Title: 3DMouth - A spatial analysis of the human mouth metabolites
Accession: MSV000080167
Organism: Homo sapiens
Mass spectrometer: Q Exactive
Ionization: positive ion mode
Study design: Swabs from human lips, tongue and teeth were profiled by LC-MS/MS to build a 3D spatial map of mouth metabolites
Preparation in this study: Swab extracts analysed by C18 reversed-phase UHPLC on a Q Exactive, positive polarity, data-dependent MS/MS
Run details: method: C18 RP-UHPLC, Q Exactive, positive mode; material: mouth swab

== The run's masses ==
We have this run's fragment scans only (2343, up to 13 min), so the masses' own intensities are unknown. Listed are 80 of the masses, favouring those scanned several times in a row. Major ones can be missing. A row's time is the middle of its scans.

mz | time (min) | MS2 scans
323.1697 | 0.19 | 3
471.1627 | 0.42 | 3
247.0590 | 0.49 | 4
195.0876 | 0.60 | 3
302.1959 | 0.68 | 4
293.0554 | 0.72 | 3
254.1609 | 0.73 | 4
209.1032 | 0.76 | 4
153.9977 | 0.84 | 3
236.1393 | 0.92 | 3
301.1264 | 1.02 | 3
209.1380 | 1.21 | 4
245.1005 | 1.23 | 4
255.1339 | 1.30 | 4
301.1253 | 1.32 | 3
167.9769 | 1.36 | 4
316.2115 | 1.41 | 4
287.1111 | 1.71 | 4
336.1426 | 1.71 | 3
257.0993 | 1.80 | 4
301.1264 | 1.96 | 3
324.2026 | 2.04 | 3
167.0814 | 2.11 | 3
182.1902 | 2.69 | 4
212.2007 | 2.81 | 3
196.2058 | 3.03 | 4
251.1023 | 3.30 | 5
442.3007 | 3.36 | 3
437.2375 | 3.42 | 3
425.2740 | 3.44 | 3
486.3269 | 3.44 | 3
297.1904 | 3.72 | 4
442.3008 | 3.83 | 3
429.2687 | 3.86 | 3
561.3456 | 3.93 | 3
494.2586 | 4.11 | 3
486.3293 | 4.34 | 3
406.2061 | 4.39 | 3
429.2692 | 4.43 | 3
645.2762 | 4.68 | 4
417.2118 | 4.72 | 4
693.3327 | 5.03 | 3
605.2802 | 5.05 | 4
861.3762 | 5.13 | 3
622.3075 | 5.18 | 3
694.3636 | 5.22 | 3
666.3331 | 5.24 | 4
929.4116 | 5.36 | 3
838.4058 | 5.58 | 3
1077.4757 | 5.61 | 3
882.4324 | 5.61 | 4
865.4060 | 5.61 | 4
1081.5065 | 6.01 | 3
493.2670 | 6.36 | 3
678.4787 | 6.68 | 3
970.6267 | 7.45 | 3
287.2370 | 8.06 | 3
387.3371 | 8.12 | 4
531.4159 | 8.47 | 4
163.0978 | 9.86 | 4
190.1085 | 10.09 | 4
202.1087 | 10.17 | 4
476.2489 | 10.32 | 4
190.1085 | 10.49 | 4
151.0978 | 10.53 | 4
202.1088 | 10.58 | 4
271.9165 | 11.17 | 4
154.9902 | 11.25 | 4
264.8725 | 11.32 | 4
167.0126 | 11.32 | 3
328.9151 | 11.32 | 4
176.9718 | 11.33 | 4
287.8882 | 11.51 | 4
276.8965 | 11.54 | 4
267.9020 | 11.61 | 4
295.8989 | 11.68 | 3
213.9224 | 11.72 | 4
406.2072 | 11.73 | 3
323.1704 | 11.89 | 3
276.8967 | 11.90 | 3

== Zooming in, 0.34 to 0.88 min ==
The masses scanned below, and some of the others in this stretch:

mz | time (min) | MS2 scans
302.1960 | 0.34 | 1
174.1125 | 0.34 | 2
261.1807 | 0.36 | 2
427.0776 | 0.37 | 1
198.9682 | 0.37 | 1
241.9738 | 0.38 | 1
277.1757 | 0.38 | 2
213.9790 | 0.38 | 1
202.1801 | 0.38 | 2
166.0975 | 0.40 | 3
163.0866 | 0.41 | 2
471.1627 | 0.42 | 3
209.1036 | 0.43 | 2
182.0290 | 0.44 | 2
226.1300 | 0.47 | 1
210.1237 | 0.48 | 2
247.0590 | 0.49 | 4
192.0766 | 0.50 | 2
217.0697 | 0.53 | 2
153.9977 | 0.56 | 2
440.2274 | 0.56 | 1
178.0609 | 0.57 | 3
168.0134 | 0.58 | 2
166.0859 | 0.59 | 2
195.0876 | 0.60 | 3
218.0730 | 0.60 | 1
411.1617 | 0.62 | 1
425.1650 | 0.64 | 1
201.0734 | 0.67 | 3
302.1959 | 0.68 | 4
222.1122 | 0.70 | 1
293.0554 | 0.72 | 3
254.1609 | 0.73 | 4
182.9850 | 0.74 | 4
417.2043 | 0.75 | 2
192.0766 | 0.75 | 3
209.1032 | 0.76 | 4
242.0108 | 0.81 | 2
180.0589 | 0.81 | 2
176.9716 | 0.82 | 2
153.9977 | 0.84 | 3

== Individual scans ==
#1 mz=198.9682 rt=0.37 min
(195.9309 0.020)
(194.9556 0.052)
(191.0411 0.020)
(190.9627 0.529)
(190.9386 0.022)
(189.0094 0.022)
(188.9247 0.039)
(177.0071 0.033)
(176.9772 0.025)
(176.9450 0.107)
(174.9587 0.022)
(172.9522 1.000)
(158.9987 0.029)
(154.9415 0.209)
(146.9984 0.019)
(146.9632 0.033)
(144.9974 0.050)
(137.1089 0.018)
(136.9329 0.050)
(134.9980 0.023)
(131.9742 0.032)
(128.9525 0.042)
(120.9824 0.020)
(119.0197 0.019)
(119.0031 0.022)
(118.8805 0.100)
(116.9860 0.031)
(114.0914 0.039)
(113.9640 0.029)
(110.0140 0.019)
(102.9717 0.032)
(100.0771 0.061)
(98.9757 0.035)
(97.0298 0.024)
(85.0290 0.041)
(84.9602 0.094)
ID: Reads as inorganic or metal-containing ion.

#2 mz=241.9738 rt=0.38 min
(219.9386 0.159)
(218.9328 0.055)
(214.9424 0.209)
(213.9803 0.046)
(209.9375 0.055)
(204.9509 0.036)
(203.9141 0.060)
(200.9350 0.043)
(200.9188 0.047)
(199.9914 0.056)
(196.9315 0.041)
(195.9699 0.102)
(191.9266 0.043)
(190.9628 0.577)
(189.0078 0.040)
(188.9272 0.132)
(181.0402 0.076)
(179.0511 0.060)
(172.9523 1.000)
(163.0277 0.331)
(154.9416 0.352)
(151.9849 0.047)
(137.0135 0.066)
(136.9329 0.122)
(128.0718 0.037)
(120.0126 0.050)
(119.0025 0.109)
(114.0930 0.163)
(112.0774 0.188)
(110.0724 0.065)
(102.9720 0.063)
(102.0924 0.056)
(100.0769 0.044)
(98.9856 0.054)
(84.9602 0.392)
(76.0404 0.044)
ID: Reads as inorganic or metal-containing ion.

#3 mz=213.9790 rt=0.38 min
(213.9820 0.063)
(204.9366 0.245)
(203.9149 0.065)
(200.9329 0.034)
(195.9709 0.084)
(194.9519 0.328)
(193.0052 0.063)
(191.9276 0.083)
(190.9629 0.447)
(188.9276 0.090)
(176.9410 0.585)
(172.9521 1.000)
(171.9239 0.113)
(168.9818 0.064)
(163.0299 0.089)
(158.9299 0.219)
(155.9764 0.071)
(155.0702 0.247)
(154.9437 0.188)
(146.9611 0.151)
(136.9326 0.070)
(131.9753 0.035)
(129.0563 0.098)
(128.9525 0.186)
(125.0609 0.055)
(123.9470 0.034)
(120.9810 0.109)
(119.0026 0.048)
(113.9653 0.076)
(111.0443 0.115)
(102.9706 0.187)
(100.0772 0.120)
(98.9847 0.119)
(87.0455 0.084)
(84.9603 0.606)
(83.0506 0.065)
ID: Reads as inorganic or metal-containing ion.

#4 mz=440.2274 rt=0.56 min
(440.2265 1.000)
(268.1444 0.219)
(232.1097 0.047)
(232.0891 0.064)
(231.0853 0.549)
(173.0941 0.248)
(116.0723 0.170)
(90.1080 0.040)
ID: Likely formula C18H29N7O6 ([M+H]+, ion C18H30N7O6+). Class: Polypeptides. A better scan would help confirm this.
Peak formulas, by exact mass: 173.0941 C10H11N3+• | 232.1097 C12H14N3O2+ | 268.1444 C16H18N3O+ | 440.2265 precursor
Chance of each structure for C18H29N7O6 [M+H]+: N=C(N)NCCCC(NC(=O)C1CCC(=O)N1)C(=O)NCC(=O)N1CCCC1C(=O)O (in silico) 0.15 | not listed 0.85

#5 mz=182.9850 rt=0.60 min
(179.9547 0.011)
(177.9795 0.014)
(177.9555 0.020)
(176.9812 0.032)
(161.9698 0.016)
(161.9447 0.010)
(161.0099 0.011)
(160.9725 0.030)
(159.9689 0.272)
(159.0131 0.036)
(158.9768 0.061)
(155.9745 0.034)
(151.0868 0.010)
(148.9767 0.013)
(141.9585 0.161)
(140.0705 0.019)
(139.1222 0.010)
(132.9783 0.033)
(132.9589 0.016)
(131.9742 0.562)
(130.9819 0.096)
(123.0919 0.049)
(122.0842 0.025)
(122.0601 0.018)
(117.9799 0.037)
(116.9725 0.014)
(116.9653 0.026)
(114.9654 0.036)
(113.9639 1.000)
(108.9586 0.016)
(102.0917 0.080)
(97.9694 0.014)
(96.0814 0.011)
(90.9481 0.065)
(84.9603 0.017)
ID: Reads as inorganic or metal-containing ion.

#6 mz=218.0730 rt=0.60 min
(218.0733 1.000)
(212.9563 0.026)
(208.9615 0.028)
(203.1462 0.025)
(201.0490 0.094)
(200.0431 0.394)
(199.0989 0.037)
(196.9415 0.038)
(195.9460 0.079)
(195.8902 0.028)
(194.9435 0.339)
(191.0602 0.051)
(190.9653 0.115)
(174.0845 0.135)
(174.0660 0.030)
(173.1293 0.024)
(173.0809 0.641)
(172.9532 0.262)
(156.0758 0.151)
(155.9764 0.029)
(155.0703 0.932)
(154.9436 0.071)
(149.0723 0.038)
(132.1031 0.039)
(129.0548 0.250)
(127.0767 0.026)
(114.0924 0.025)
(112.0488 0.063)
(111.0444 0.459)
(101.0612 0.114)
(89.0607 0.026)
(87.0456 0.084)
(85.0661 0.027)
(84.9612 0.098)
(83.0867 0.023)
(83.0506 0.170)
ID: No confident match or formula.

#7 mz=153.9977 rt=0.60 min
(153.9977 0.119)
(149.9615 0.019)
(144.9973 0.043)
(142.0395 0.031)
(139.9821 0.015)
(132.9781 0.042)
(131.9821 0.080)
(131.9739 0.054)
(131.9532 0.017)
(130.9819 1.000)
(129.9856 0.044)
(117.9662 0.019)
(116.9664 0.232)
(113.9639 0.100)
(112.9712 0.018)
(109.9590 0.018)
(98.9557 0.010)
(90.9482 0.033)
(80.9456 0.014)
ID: Reads as inorganic or metal-containing ion.

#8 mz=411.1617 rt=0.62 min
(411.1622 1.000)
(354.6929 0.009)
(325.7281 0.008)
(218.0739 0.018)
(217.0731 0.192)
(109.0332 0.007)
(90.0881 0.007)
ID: Ion formula probably C18H28NaO9+. Another ion of the same compound would help confirm this.

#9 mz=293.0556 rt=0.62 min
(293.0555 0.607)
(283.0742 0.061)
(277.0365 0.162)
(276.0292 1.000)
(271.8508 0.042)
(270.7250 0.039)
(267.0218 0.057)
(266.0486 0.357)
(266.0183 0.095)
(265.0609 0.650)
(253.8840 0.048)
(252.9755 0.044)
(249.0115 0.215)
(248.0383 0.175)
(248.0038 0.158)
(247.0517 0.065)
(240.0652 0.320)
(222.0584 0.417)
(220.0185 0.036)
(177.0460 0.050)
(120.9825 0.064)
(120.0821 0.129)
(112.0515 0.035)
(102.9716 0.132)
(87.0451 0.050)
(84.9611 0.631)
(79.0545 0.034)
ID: Likely iron adduct ion: FeC10H18N2O3Na+.

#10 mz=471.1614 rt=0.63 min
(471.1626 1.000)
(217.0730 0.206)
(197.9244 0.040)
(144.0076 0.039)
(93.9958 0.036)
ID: [M+K]+ of C20H32O10; best candidate, uncertain: 1,4,7,14,17,20-hexaoxacyclohexacosane-8,13,21,26-tetrone, O=C1CCCCC(=O)OCCOCCOC(=O)CCCCC(=O)OCCOCCO1. Another ion of the same compound would help confirm this.
Peak formulas, by exact mass: 217.0730 C9H13O6+ | 471.1626 precursor

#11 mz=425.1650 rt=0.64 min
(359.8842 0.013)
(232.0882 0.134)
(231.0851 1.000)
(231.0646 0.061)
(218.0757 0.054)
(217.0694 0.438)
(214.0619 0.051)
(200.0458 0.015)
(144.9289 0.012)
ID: Formula candidates: C22H25N4O3S+, score 0.12.

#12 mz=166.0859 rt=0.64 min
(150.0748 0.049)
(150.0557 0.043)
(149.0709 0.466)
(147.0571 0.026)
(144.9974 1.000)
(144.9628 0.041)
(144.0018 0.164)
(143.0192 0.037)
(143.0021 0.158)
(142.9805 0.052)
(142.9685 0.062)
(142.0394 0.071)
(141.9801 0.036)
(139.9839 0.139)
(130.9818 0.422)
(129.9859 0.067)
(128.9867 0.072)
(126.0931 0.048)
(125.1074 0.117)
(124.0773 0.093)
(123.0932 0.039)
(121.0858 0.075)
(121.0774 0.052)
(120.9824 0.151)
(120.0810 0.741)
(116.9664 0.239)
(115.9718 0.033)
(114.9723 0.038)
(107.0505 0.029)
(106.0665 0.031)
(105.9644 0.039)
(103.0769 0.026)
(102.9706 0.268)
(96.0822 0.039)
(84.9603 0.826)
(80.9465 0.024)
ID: Ion formula probably C9H12NO2+. A better scan would help confirm this. Much of the strong signal is not assigned to this ion.

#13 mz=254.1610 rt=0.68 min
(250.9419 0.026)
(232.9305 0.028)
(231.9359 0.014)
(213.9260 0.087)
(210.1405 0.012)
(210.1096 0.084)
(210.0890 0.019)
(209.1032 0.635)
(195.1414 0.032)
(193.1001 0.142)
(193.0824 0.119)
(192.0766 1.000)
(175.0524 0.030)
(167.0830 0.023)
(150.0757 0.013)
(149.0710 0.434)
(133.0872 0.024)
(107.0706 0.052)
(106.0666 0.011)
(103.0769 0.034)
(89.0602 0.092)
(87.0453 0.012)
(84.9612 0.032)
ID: Neutral losses: C2H7N to 209.1032. Low-mass fragments fit 107.0706 C4H11O3+, 89.0602 C4H9O2+.

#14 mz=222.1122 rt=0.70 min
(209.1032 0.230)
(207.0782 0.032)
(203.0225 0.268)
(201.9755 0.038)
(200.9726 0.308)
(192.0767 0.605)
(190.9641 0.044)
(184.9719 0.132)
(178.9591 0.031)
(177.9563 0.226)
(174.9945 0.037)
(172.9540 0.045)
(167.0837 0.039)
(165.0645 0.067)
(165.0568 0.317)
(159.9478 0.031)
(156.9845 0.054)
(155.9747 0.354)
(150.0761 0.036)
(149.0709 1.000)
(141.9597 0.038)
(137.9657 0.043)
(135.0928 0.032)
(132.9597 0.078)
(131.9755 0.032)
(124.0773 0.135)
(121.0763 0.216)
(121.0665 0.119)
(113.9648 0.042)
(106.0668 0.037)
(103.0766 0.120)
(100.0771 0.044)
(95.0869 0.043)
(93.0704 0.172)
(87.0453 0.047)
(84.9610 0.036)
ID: The ion is C12H16NO3+. A better scan would help confirm this. Much of the strong signal is not assigned to this ion.

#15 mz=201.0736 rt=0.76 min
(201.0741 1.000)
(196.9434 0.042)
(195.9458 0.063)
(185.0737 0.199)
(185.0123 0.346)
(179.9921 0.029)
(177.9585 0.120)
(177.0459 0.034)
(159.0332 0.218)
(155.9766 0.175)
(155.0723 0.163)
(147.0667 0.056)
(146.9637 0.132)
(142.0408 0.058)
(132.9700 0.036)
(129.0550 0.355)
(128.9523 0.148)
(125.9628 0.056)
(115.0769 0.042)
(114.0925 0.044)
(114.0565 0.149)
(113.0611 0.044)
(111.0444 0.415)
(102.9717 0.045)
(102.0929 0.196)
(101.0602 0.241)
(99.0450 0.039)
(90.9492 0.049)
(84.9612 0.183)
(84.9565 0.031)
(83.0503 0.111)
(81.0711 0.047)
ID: Ion formula probably C7H14NaO5+. This spectrum alone may not be enough to confirm it.

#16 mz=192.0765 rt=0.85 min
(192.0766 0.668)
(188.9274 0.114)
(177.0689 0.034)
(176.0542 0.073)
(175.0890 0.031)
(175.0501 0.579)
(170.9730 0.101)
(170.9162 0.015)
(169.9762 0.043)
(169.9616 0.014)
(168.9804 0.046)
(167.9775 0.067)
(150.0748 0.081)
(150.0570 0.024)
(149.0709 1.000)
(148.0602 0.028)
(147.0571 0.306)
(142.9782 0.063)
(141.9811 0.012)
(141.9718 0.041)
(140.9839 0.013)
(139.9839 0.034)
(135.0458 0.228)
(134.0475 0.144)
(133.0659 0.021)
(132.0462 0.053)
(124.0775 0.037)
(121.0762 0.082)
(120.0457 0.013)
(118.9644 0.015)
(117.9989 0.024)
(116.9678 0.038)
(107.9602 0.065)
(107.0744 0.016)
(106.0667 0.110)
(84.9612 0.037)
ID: Likely formula C9H9N3O2 ([M+H]+, ion C9H10N3O2+). A better scan would help confirm this.
Peak formulas, by exact mass: 121.0762 C7H9N2+ loss of C2HNO2 | 134.0475 C7H6N2O+• | 149.0709 C8H9N2O+ loss of HNCO | 175.0501 C9H7N2O2+ loss of NH3 | 192.0766 precursor

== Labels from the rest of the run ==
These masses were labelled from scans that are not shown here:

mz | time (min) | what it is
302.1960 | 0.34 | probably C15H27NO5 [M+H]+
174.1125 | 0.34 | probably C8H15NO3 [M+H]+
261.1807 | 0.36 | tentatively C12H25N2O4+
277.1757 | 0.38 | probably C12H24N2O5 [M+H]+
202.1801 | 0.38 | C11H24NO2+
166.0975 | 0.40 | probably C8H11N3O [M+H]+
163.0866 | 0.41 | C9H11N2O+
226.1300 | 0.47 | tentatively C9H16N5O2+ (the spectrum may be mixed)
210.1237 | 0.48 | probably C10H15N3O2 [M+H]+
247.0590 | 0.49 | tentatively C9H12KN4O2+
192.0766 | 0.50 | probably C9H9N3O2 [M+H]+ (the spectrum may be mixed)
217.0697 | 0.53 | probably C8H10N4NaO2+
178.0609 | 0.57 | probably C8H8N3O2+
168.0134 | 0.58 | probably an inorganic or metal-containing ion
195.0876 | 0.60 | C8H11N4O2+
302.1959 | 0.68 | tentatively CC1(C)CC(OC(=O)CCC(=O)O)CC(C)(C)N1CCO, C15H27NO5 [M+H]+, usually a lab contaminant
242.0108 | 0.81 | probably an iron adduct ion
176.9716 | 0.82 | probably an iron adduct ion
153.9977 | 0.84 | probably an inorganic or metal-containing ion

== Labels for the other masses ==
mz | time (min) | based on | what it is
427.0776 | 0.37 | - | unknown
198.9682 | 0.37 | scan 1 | probably an inorganic or metal-containing ion
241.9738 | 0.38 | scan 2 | probably an inorganic or metal-containing ion
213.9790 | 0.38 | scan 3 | probably an inorganic or metal-containing ion
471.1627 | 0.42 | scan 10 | tentatively 1,4,7,14,17,20-hexaoxacyclohexacosane-8,13,21,26-tetrone, C20H32O10 [M+K]+, usually a lab contaminant
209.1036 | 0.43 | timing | probably [M+NH4]+ of the molecule that gives 192.0766 (C9H9N3O2)
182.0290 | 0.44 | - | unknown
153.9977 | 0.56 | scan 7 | probably an inorganic or metal-containing ion
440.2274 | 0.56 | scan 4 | probably C18H29N7O6 [M+H]+
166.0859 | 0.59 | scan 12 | tentatively C9H12NO2+ (the spectrum may be mixed)
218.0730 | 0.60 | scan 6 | unknown
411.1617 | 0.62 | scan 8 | tentatively C18H28NaO9+
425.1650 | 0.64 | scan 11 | unknown
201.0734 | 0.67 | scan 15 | tentatively C7H14NaO5+
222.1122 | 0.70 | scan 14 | probably C12H16NO3+ (the spectrum may be mixed)
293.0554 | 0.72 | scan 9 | probably an iron adduct ion
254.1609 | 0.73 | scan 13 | unknown
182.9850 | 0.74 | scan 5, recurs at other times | probably an inorganic or metal-containing ion (perhaps background, or a peak's tail)
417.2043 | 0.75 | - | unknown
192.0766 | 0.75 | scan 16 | probably C9H9N3O2 [M+H]+
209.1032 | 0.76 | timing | probably [M+NH4]+ of the molecule that gives 192.0766 (C9H9N3O2)
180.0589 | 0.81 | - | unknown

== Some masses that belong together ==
- At 0.50 min, 2 masses probably come from one molecule, C9H9N3O2: 192.0766 [M+H]+ and 209.1036 [M+NH4]+.
- At 0.75 min, 2 masses probably come from one molecule, C9H9N3O2: 192.0766 [M+H]+ and 209.1032 [M+NH4]+.